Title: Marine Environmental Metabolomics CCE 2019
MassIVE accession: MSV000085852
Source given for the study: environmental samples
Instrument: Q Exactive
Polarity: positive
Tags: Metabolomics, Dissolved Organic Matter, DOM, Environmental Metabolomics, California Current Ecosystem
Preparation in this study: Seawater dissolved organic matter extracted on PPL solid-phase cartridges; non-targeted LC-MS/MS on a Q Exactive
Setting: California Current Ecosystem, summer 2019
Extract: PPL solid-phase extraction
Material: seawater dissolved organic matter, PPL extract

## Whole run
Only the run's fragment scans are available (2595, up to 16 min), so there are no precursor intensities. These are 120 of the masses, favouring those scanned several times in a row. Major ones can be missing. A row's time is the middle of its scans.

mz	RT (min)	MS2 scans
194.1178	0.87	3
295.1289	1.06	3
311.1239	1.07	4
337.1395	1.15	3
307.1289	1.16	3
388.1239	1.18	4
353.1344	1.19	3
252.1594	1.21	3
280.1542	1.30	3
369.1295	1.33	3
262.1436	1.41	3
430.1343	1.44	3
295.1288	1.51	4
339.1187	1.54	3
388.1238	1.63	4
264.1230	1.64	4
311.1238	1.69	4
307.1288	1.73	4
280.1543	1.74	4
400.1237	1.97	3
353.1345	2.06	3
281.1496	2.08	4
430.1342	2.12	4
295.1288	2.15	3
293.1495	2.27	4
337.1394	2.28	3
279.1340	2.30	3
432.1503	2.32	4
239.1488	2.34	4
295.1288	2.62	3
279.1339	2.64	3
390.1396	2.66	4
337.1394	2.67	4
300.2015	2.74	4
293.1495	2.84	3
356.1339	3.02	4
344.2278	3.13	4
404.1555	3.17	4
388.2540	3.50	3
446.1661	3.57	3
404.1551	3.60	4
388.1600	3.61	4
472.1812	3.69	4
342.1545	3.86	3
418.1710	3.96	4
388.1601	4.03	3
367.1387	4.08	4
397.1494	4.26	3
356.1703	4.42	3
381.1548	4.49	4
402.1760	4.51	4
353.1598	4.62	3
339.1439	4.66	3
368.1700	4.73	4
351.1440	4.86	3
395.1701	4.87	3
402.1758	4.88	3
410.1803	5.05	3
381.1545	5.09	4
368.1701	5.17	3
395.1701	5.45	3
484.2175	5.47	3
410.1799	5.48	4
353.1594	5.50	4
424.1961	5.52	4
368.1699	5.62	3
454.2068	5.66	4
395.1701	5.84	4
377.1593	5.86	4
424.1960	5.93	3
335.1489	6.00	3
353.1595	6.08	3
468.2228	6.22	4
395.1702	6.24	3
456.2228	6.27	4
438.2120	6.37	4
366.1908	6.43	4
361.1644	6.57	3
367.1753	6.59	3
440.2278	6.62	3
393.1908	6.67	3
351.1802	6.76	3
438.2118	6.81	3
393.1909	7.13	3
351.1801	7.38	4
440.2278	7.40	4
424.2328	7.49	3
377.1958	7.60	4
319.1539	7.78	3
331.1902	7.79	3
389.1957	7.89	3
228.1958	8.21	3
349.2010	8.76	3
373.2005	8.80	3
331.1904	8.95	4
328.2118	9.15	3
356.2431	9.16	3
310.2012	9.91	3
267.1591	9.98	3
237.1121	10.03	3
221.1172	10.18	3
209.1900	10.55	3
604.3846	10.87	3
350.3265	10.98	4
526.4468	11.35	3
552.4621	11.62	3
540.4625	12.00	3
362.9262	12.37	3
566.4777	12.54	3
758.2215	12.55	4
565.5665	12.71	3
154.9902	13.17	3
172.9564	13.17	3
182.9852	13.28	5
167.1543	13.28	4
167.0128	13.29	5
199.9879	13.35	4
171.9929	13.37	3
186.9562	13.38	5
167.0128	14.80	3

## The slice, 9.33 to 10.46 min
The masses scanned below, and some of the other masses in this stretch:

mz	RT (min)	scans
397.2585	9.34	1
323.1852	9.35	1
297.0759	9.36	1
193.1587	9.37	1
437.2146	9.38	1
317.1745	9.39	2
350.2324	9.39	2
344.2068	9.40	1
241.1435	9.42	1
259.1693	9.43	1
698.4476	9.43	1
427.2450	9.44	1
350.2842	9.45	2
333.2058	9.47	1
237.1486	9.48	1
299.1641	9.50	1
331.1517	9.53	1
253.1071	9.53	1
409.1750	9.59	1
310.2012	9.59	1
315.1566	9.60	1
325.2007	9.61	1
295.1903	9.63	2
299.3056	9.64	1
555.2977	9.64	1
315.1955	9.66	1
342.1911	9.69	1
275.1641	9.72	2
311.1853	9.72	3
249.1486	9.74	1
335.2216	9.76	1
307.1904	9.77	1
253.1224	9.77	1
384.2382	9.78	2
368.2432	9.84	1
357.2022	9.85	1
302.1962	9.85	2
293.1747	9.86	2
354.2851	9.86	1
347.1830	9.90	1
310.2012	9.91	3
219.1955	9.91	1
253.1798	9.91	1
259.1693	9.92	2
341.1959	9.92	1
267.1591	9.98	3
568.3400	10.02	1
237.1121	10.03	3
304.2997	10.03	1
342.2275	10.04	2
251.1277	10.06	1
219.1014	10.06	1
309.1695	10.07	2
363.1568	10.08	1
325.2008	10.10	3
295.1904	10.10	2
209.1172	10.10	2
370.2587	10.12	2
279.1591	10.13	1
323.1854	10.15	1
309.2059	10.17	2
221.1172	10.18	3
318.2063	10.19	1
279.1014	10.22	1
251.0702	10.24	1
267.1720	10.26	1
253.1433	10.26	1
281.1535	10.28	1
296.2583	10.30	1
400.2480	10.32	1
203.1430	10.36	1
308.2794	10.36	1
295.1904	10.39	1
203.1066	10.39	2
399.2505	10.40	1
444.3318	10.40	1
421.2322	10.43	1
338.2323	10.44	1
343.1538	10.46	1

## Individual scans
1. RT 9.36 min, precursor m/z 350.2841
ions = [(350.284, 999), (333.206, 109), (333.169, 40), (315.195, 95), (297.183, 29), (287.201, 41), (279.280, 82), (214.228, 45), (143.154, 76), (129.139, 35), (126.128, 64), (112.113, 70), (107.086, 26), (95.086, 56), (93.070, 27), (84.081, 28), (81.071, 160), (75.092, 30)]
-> Ion formula probably C25H36N+.

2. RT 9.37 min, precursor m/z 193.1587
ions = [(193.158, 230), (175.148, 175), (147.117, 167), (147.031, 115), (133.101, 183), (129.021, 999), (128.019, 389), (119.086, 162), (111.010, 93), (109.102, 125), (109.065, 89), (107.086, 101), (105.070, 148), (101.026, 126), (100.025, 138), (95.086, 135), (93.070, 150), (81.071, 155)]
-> Composition C13H21O+; not identified further. Possibly formed in the source.

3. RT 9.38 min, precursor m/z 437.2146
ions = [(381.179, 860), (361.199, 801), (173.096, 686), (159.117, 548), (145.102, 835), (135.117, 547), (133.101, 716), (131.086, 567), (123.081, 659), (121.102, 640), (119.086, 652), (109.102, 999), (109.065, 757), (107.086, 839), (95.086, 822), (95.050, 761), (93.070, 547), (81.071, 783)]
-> Ion formula probably C21H34NaO8+.
Peak formulas, by exact mass: m/z 81.071 C6H9+ | m/z 93.070 C7H9+ | m/z 95.050 C6H7O+ | m/z 95.086 C7H11+ | m/z 107.086 C8H11+ | m/z 109.065 C7H9O+ | m/z 109.102 C8H13+ | m/z 119.086 C9H11+ | m/z 121.102 C9H13+ | m/z 123.081 C8H11O+ | m/z 131.086 C10H11+ | m/z 135.117 C10H15+ | m/z 159.117 C12H15+ | m/z 173.096 C12H13O+ | m/z 361.199 C19H30NaO5+ loss of C2H4O3

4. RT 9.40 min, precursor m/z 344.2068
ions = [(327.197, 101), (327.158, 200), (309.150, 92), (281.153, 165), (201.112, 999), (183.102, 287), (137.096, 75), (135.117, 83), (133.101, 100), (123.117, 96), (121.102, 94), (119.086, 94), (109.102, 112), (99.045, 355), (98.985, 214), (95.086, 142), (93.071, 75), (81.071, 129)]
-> Likely formula C17H26O6 ([M+NH4]+, ion C17H30NO6+). A better scan would help confirm this.
Peak formulas, by exact mass: m/z 81.071 C6H9+ | m/z 93.071 C7H9+ | m/z 95.086 C7H11+ | m/z 99.045 C5H7O2+ | m/z 109.102 C8H13+ | m/z 119.086 C9H11+ | m/z 121.102 C9H13+ | m/z 123.117 C9H15+ | m/z 135.117 C10H15+ | m/z 137.096 C9H13O+ | m/z 183.102 C10H15O3+ | m/z 201.112 C10H17O4+

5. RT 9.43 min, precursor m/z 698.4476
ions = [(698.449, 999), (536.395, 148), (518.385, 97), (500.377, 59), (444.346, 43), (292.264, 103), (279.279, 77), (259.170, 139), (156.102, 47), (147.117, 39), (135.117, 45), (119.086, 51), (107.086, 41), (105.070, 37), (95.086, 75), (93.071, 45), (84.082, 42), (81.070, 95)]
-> Ion formula probably C37H64NO11+. A better scan would help confirm this.
Peak formulas, by exact mass: m/z 81.070 C6H9+ | m/z 84.082 C5H10N+ | m/z 93.071 C7H9+ | m/z 95.086 C7H11+ | m/z 105.070 C8H9+ | m/z 107.086 C8H11+ | m/z 119.086 C9H11+ | m/z 135.117 C10H15+ | m/z 147.117 C11H15+ | m/z 156.102 C8H14NO2+ | m/z 259.170 C17H23O2+ | m/z 292.264 C19H34NO+ | m/z 518.385 C31H52NO5+ | m/z 536.395 C31H54NO6+ | m/z 698.449 C37H64NO11+ (precursor)

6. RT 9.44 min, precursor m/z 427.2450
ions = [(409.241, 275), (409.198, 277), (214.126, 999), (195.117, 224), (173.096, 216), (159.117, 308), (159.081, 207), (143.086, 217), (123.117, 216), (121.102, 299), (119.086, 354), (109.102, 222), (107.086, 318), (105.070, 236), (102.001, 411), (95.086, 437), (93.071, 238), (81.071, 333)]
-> Ion formula probably C24H36NaO5+. The call may need more than this one scan.
Peak formulas, by exact mass: m/z 81.071 C6H9+ | m/z 93.071 C7H9+ | m/z 95.086 C7H11+ | m/z 105.070 C8H9+ | m/z 107.086 C8H11+ | m/z 109.102 C8H13+ | m/z 119.086 C9H11+ | m/z 121.102 C9H13+ | m/z 123.117 C9H15+ | m/z 143.086 C11H11+ | m/z 159.081 C11H11O+ | m/z 159.117 C12H15+ | m/z 173.096 C12H13O+ | m/z 195.117 C15H15+

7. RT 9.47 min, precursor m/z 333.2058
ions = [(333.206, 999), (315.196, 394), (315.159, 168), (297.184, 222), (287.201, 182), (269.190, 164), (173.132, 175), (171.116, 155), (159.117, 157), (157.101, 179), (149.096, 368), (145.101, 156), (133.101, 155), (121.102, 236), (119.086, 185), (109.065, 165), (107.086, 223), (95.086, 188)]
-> Composition C20H29O4+; not identified further. A better scan would help confirm this.
Peak formulas, by exact mass: m/z 95.086 C7H11+ | m/z 107.086 C8H11+ | m/z 109.065 C7H9O+ | m/z 119.086 C9H11+ | m/z 121.102 C9H13+ | m/z 149.096 C10H13O+ | m/z 157.101 C12H13+ | m/z 159.117 C12H15+ | m/z 171.116 C13H15+ | m/z 173.132 C13H17+ | m/z 269.190 C19H25O+ loss of CH2O2 + H2O | m/z 287.201 C19H27O2+ loss of CH2O2 | m/z 315.196 C20H27O3+ loss of H2O | m/z 333.206 C20H29O4+ (precursor)

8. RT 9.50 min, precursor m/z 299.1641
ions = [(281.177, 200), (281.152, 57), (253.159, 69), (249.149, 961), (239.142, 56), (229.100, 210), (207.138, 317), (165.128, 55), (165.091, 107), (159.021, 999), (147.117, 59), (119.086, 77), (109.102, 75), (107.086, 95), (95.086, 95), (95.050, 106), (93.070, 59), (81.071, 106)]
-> Ion formula probably C19H23O3+.
Peak formulas, by exact mass: m/z 81.071 C6H9+ | m/z 93.070 C7H9+ | m/z 95.050 C6H7O+ | m/z 95.086 C7H11+ | m/z 107.086 C8H11+ | m/z 109.102 C8H13+ | m/z 119.086 C9H11+ | m/z 147.117 C11H15+ | m/z 165.091 C10H13O2+ | m/z 165.128 C11H17O+ | m/z 207.138 C13H19O2+ loss of C6H4O | m/z 249.149 C15H21O3+ loss of C4H2 | m/z 253.159 C18H21O+ loss of CH2O2

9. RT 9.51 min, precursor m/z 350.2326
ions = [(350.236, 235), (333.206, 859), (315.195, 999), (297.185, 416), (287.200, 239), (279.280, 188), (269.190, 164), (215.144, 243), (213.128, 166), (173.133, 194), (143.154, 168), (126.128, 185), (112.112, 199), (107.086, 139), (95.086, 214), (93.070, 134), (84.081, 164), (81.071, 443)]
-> Likely formula C20H28O4 ([M+NH4]+, ion C20H32NO4+).
Peak formulas, by exact mass: m/z 81.071 C6H9+ | m/z 93.070 C7H9+ | m/z 95.086 C7H11+ | m/z 107.086 C8H11+ | m/z 173.133 C13H17+ | m/z 215.144 C15H19O+ | m/z 269.190 C19H25O+ | m/z 297.185 C20H25O2+ loss of 2 H2O + NH3 | m/z 333.206 C20H29O4+ loss of NH3 | m/z 350.236 C20H32NO4+ (precursor)

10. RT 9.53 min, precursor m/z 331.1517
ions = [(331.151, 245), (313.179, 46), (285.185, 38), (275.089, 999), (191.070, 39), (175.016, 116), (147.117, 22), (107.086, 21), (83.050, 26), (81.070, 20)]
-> Ion formula probably C17H24NaO5+.
Peak formulas, by exact mass: m/z 275.089 C13H16NaO5+ loss of C4H8 | m/z 331.151 C17H24NaO5+ (precursor)

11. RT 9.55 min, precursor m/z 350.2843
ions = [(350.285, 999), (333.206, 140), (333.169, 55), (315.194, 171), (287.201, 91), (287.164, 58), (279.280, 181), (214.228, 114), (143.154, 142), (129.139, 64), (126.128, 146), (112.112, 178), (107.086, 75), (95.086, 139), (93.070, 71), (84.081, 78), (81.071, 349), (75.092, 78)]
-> Ion formula probably C25H36N+.
Peak formulas, by exact mass: m/z 81.071 C6H9+ | m/z 84.081 C5H10N+ | m/z 93.070 C7H9+ | m/z 95.086 C7H11+ | m/z 107.086 C8H11+ | m/z 112.112 C7H14N+ | m/z 126.128 C8H16N+ | m/z 350.285 C25H36N+ (precursor)
Ranked candidates for C25H35N [M+H]+: 0.31 CC1=C2CC34CCC(C)C2(CC1)C3(C)CC#CCC1CCCC12CN2C4 | 0.05 CC1CCC2(C)C(=CCC3C2CCC2(C)C(c4cccnc4)CCC32)C1 | 0.64 something else

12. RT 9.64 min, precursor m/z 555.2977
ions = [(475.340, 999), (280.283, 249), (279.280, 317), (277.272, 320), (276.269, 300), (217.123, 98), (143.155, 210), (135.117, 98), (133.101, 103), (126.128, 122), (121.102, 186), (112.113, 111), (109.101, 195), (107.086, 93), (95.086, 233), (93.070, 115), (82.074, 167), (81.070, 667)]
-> Likely formula C27H48O8S ([M+Na]+, ion C27H48NaO8S+). This ion alone may not settle the call.
Peak formulas, by exact mass: m/z 81.070 C6H9+ | m/z 93.070 C7H9+ | m/z 95.086 C7H11+ | m/z 107.086 C8H11+ | m/z 109.101 C8H13+ | m/z 121.102 C9H13+ | m/z 135.117 C10H15+ | m/z 217.123 C14H17O2+ | m/z 475.340 C27H48NaO5+ loss of SO3

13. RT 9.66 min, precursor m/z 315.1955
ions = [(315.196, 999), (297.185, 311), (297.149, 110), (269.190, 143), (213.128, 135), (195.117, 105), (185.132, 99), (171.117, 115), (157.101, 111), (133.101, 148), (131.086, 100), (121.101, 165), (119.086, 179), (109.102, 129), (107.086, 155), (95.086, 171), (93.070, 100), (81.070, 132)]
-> Level 3: related to the [M+H-H2O]+ ion of 7-hydroxy-10-(hydroxymethyl)-4,8,11,15-tetramethylbicyclo[11.2.0]pentadeca-4,8,14-trien-6-one, CC1=CC(=O)C(O)C(C)=CC(CO)C(C)CC2C=C(C)C2CC1, with +O -H2 (+13.9793 Da). That gives C20H27O3+. The scaffold is a hypothesis.
Peak formulas, by exact mass: m/z 81.070 C6H9+ | m/z 93.070 C7H9+ | m/z 95.086 C7H11+ | m/z 107.086 C8H11+ | m/z 109.102 C8H13+ | m/z 119.086 C9H11+ | m/z 121.101 C9H13+ | m/z 131.086 C10H11+ | m/z 157.101 C12H13+ | m/z 171.117 C13H15+ | m/z 185.132 C14H17+ | m/z 195.117 C15H15+ | m/z 213.128 C15H17O+ | m/z 269.190 C19H25O+ loss of CH2O2 | m/z 297.185 C20H25O2+ loss of H2O | m/z 315.196 C20H27O3+ (precursor)

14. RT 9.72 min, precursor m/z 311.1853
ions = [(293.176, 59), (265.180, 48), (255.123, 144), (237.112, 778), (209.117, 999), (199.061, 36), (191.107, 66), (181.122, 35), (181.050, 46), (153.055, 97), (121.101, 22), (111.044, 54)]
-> Likely formula C17H26O5 ([M+H]+, ion C17H27O5+).
Peak formulas, by exact mass: m/z 111.044 C6H7O2+ | m/z 153.055 C8H9O3+ | m/z 181.050 C9H9O4+ | m/z 191.107 C12H15O2+ | m/z 209.117 C12H17O3+ | m/z 237.112 C13H17O4+ loss of C4H10O | m/z 255.123 C13H19O5+ loss of C4H8 | m/z 265.180 C16H25O3+ loss of CH2O2 | m/z 293.176 C17H25O4+ loss of H2O

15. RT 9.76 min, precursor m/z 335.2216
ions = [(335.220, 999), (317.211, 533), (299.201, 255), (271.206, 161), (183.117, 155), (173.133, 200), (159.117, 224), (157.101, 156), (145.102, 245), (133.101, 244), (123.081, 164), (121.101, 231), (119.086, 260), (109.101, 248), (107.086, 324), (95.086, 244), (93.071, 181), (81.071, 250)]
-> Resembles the [M+H-2H2O]+ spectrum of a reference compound (CC1CCC2(CO)C(C(=O)O)=CCCC2C1(C)CCC(CO)CCO, m/z 319.2268); the precursor differs by +O. Ion formula C20H31O4+. The scaffold is a hypothesis.
Peak formulas, by exact mass: m/z 81.071 C6H9+ | m/z 93.071 C7H9+ | m/z 95.086 C7H11+ | m/z 107.086 C8H11+ | m/z 109.101 C8H13+ | m/z 119.086 C9H11+ | m/z 121.101 C9H13+ | m/z 123.081 C8H11O+ | m/z 157.101 C12H13+ | m/z 159.117 C12H15+ | m/z 173.133 C13H17+ | m/z 271.206 C19H27O+ loss of CH2O2 + H2O | m/z 299.201 C20H27O2+ loss of 2 H2O | m/z 317.211 C20H29O3+ loss of H2O | m/z 335.220 C20H31O4+ (precursor)

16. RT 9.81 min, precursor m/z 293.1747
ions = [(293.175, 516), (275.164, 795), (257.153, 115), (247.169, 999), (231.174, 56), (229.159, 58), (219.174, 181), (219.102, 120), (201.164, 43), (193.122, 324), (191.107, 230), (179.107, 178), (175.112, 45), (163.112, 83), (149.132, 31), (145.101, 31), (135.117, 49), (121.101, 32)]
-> Likely formula C17H24O4 ([M+H]+, ion C17H25O4+).
Peak formulas, by exact mass: m/z 135.117 C10H15+ | m/z 163.112 C11H15O+ | m/z 175.112 C12H15O+ | m/z 179.107 C11H15O2+ | m/z 191.107 C12H15O2+ | m/z 193.122 C12H17O2+ | m/z 201.164 C15H21+ loss of C2H4O4 | m/z 219.102 C13H15O3+ loss of C4H10O | m/z 219.174 C15H23O+ loss of C2H2O3 | m/z 229.159 C16H21O+ loss of CH2O2 + H2O | m/z 231.174 C16H23O+ loss of CH2O3 | m/z 247.169 C16H23O2+ loss of CH2O2 | m/z 257.153 C17H21O2+ loss of 2 H2O | m/z 293.175 C17H25O4+ (precursor)

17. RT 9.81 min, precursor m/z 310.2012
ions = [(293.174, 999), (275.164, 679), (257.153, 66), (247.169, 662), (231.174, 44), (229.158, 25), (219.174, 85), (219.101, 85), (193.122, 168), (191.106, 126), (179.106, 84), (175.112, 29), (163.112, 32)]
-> Likely formula C17H24O4 ([M+NH4]+, ion C17H28NO4+).

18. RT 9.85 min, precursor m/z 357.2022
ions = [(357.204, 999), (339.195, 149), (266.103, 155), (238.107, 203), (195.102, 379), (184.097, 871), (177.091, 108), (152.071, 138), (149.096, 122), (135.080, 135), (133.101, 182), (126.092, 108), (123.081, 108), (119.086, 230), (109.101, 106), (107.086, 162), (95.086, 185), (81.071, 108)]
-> Ion formula probably C17H29N2O6+.
Peak formulas, by exact mass: m/z 81.071 C6H9+ | m/z 95.086 C7H11+ | m/z 107.086 C8H11+ | m/z 109.101 C8H13+ | m/z 119.086 C9H11+ | m/z 123.081 C8H11O+ | m/z 126.092 C7H12NO+ | m/z 135.080 C9H11O+ | m/z 149.096 C10H13O+ | m/z 152.071 C8H10NO2+ | m/z 177.091 C11H13O2+ | m/z 184.097 C9H14NO3+ | m/z 195.102 C11H15O3+ | m/z 238.107 C12H16NO4+ | m/z 357.204 C17H29N2O6+ (precursor)

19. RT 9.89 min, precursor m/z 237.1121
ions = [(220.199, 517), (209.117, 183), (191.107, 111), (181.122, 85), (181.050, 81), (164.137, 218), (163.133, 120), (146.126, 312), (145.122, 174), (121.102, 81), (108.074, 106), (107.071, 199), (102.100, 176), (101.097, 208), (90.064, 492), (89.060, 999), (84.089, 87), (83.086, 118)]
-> Likely formula C13H16O4 ([M+H]+, ion C13H17O4+).

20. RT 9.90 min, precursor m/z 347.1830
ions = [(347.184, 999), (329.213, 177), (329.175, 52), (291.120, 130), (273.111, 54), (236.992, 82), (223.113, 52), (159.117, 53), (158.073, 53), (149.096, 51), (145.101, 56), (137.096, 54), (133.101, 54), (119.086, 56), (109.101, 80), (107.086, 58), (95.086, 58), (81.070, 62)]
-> Ion formula probably C18H28NaO5+.
Peak formulas, by exact mass: m/z 81.070 C6H9+ | m/z 95.086 C7H11+ | m/z 107.086 C8H11+ | m/z 109.101 C8H13+ | m/z 119.086 C9H11+ | m/z 137.096 C9H13O+ | m/z 149.096 C10H13O+ | m/z 158.073 C11H10O+• | m/z 159.117 C12H15+ | m/z 223.113 C16H15O+ | m/z 273.111 C14H18NaO4+ loss of C4H10O | m/z 291.120 C14H20NaO5+ loss of C4H8 | m/z 347.184 C18H28NaO5+ (precursor)

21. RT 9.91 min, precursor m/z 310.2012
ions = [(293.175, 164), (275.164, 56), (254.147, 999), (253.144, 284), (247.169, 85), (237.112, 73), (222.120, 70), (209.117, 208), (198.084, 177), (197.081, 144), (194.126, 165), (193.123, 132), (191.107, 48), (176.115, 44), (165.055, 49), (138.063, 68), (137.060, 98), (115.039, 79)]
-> Likely formula C17H24O4 ([M+NH4]+, ion C17H28NO4+). Some main peaks are unassigned, so the spectrum may be mixed.

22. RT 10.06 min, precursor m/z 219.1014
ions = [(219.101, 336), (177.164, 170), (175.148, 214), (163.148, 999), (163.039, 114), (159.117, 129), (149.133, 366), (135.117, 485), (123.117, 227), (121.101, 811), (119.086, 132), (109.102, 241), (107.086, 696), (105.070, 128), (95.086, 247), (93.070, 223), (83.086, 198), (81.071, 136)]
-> Ion formula probably C13H15O3+.
Peak formulas, by exact mass: m/z 81.071 C6H9+ | m/z 83.086 C6H11+ | m/z 93.070 C7H9+ | m/z 95.086 C7H11+ | m/z 105.070 C8H9+ | m/z 107.086 C8H11+ | m/z 119.086 C9H11+ | m/z 121.101 C9H13+ loss of C4H2O3 | m/z 135.117 C10H15+ loss of C3O3 | m/z 163.039 C9H7O3+ loss of C4H8 | m/z 219.101 C13H15O3+ (precursor)

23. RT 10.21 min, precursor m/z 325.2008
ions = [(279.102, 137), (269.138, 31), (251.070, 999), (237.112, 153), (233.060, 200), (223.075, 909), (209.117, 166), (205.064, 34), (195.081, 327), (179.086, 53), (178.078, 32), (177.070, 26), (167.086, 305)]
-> Ion formula probably C18H29O5+. A better scan would help confirm this. Some main peaks are unassigned, so the spectrum may be mixed.

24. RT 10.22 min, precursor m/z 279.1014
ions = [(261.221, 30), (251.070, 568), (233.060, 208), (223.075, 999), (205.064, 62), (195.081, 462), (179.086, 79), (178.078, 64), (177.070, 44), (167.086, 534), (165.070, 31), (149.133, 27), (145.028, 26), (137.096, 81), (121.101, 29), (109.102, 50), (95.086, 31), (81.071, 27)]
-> Likely formula C18H14O3 ([M+H]+, ion C18H15O3+).
Peak formulas, by exact mass: m/z 167.086 C13H11+ | m/z 177.070 C14H9+ | m/z 179.086 C14H11+ | m/z 195.081 C14H11O+ loss of C4H4O2 | m/z 223.075 C15H11O2+ loss of C3H4O | m/z 233.060 C16H9O2+ loss of C2H6O | m/z 251.070 C16H11O3+ loss of C2H4
Ranked candidates for C18H14O3 [M+H]+: 0.34 2-ethoxy-3-phenylnaphthalene-1,4-dione, CCOC1=C(c2ccccc2)C(=O)c2ccccc2C1=O | 0.12 2-ethoxy-6-phenylnaphthalene-1,4-dione, CCOC1=CC(=O)c2cc(-c3ccccc3)ccc2C1=O | 0.05 2-(4-ethoxyphenyl)naphthalene-1,4-dione, CCOc1ccc(C2=CC(=O)c3ccccc3C2=O)cc1 | 0.03 2-ethoxy-5-phenylnaphthalene-1,4-dione, CCOC1=CC(=O)c2c(cccc2-c2ccccc2)C1=O | 0.46 something else

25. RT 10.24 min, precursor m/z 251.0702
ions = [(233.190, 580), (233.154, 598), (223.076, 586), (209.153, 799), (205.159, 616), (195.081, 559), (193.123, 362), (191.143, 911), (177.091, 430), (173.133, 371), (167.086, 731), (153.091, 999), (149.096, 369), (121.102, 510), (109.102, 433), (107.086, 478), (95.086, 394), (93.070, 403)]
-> Ion formula probably C16H11O3+. This ion alone may not settle the call. Some main peaks are unassigned, so the spectrum may be mixed.

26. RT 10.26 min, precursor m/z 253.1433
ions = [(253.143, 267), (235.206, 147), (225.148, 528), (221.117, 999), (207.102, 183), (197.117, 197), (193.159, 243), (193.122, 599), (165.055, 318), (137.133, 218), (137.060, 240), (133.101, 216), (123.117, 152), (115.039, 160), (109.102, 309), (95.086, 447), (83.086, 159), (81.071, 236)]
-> Likely formula C14H20O4 ([M+H]+, ion C14H21O4+).
Peak formulas, by exact mass: m/z 81.071 C6H9+ | m/z 83.086 C6H11+ | m/z 95.086 C7H11+ | m/z 109.102 C8H13+ | m/z 115.039 C5H7O3+ | m/z 123.117 C9H15+ | m/z 137.060 C8H9O2+ | m/z 137.133 C10H17+ | m/z 165.055 C9H9O3+ loss of C5H12O | m/z 193.122 C12H17O2+ loss of C2H4O2 | m/z 197.117 C11H17O3+ loss of C3H4O | m/z 207.102 C12H15O3+ loss of C2H6O | m/z 221.117 C13H17O3+ loss of CH4O | m/z 225.148 C13H21O3+ loss of CO | m/z 253.143 C14H21O4+ (precursor)

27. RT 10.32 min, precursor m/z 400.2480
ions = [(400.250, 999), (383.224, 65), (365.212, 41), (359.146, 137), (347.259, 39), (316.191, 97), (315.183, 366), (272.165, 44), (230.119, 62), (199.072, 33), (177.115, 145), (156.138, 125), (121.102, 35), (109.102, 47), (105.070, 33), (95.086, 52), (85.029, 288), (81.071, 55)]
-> Ion formula probably C24H34NO4+.
Peak formulas, by exact mass: m/z 81.071 C6H9+ | m/z 85.029 C4H5O2+ | m/z 95.086 C7H11+ | m/z 105.070 C8H9+ | m/z 109.102 C8H13+ | m/z 121.102 C9H13+ | m/z 156.138 C9H18NO+ | m/z 230.119 C14H16NO2+ | m/z 272.165 C17H22NO2+ | m/z 315.183 C19H25NO3+• | m/z 316.191 C19H26NO3+ loss of C5H8O | m/z 365.212 C24H29O3+ loss of H2O + NH3 | m/z 383.224 C24H31O4+ loss of NH3 | m/z 400.250 C24H34NO4+ (precursor)

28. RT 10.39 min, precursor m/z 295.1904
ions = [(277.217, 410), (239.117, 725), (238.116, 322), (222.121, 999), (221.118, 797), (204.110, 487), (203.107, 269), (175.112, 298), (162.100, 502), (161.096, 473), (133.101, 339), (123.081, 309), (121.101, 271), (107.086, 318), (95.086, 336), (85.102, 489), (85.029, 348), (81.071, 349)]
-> Ion formula probably C17H27O4+.
Peak formulas, by exact mass: m/z 81.071 C6H9+ | m/z 85.029 C4H5O2+ | m/z 85.102 C6H13+ | m/z 95.086 C7H11+ | m/z 107.086 C8H11+ | m/z 121.101 C9H13+ | m/z 123.081 C8H11O+ | m/z 161.096 C11H13O+ | m/z 175.112 C12H15O+ | m/z 221.118 C13H17O3+ loss of C4H10O

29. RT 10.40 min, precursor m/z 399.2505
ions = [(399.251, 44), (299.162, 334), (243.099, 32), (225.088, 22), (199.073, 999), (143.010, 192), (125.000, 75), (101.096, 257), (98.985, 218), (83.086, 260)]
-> Composition C18H40O7P+; not identified further. Class: Organic phosphoric acids and derivatives.
Peak formulas, by exact mass: m/z 83.086 C6H11+ | m/z 98.985 H4O4P+ | m/z 101.096 C6H13O+ | m/z 125.000 C2H6O4P+ | m/z 143.010 C2H8O5P+ | m/z 199.073 C6H16O5P+ | m/z 399.251 C18H40O7P+ (precursor)

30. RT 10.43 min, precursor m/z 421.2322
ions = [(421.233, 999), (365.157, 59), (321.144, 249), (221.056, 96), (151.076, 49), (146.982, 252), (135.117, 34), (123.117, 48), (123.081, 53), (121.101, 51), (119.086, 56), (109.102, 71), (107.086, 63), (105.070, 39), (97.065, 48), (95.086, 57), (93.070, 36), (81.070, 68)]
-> [M+Na]+ of C18H39O7P, probably Tri(butoxyethyl)phosphate, CCCCOCCOP(=O)(OCCOCCCC)OCCOCCCC. Class: Organic phosphoric acids and derivatives.
Peak formulas, by exact mass: m/z 81.070 C6H9+ | m/z 93.070 C7H9+ | m/z 95.086 C7H11+ | m/z 97.065 C6H9O+ | m/z 105.070 C8H9+ | m/z 107.086 C8H11+ | m/z 109.102 C8H13+ | m/z 119.086 C9H11+ | m/z 121.101 C9H13+ | m/z 123.081 C8H11O+ | m/z 123.117 C9H15+ | m/z 135.117 C10H15+ | m/z 146.982 C2H5NaO4P+ | m/z 151.076 C9H11O2+ | m/z 221.056 C6H15NaO5P+ | m/z 321.144 C12H27NaO6P+ | m/z 421.233 C18H39NaO7P+ (precursor)
Ranked candidates for C18H39O7P [M+Na]+: 0.77 Tri(butoxyethyl)phosphate, CCCCOCCOP(=O)(OCCOCCCC)OCCOCCCC | 0.08 tris[2-(2-methylpropoxy)ethyl] phosphate, CC(C)COCCOP(=O)(OCCOCC(C)C)OCCOCC(C)C | 0.15 something else

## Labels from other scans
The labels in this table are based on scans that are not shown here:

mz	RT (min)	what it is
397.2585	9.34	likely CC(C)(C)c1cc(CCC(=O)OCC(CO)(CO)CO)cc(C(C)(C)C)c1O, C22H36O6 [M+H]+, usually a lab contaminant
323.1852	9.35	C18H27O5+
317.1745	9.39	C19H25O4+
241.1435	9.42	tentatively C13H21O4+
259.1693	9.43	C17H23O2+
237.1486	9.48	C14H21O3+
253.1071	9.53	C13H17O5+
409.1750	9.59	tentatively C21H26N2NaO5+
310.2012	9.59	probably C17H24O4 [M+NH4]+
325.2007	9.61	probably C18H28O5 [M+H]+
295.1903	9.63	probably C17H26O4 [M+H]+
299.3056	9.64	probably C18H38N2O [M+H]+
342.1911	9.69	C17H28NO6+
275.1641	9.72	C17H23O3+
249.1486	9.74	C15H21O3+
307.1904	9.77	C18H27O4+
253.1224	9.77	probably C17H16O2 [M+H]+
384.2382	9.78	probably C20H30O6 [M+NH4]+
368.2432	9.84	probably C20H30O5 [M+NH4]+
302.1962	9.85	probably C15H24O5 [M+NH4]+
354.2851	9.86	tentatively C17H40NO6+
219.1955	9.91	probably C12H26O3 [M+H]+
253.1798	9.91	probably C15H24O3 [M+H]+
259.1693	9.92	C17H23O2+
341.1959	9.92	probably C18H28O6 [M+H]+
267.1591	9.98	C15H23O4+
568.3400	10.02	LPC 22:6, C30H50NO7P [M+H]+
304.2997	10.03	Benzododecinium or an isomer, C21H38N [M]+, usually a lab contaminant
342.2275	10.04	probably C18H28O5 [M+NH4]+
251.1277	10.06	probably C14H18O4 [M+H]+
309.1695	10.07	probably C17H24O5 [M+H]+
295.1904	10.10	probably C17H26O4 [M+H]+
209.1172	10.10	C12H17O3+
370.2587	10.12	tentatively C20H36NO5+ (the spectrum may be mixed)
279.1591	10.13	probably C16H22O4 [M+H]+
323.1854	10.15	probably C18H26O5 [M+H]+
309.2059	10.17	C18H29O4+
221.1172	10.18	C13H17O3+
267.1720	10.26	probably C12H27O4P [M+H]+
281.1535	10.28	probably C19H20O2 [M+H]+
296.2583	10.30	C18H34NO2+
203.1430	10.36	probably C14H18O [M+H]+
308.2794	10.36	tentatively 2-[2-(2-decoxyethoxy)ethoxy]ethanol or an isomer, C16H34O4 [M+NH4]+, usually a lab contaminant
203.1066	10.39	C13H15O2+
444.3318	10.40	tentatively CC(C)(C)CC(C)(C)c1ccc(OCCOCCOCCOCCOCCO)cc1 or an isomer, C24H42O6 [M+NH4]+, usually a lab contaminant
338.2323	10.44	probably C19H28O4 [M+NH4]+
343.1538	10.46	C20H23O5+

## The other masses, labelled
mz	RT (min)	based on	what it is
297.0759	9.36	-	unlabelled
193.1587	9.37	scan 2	probably C13H21O+
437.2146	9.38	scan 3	tentatively C21H34NaO8+
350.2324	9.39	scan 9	probably C20H28O4 [M+NH4]+
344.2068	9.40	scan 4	probably C17H26O6 [M+NH4]+
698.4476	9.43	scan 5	tentatively C37H64NO11+
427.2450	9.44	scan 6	tentatively C24H36NaO5+
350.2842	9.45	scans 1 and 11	tentatively C25H36N+
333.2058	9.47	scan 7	probably C20H29O4+
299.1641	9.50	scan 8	tentatively C19H23O3+
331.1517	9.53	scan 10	tentatively C17H24NaO5+
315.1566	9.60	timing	probably [M+Na]+ of the molecule that gives 310.2012 (C17H24O4)
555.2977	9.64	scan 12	probably C27H48O8S [M+Na]+
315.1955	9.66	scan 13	C20H27O3+
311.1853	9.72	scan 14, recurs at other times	probably C17H26O5 [M+H]+ (perhaps background, or a peak's tail)
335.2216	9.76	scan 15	C20H31O4+
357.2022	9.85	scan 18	tentatively C17H29N2O6+
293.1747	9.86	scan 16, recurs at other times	probably C17H24O4 [M+H]+ (perhaps background, or a peak's tail)
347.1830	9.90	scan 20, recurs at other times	tentatively C18H28NaO5+ (perhaps background, or a peak's tail)
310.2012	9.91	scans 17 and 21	probably C17H24O4 [M+NH4]+
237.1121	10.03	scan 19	probably C13H16O4 [M+H]+
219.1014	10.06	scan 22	tentatively C13H15O3+
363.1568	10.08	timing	probably [M+K]+ of the molecule that gives 342.2275 (C18H28O5)
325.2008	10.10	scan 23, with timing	probably [M+H]+ of the molecule that gives 342.2275 (C18H28O5)
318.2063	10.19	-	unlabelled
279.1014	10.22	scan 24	probably C18H14O3 [M+H]+
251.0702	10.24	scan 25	tentatively C16H11O3+ (the spectrum may be mixed)
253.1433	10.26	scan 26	probably C14H20O4 [M+H]+
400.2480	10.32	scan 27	tentatively C24H34NO4+
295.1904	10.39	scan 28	tentatively C17H27O4+
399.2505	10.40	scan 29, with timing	probably [M+H]+ of the molecule that gives 421.2322 (likely Tri(butoxyethyl)phosphate), usually a lab contaminant
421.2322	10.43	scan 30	likely Tri(butoxyethyl)phosphate, C18H39O7P [M+Na]+, usually a lab contaminant

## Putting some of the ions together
- At 9.59 min, 2 masses probably come from one molecule, C17H24O4: 310.2012 [M+NH4]+ and 315.1566 [M+Na]+.
- At 10.04 min, 3 masses probably come from one molecule, C18H28O5: 342.2275 [M+NH4]+, 325.2008 [M+H]+ and 363.1568 [M+K]+.
- At 10.43 min, 2 masses probably come from one molecule, likely Tri(butoxyethyl)phosphate (C18H39O7P), usually a lab contaminant: 421.2322 [M+Na]+ and 399.2505 [M+H]+.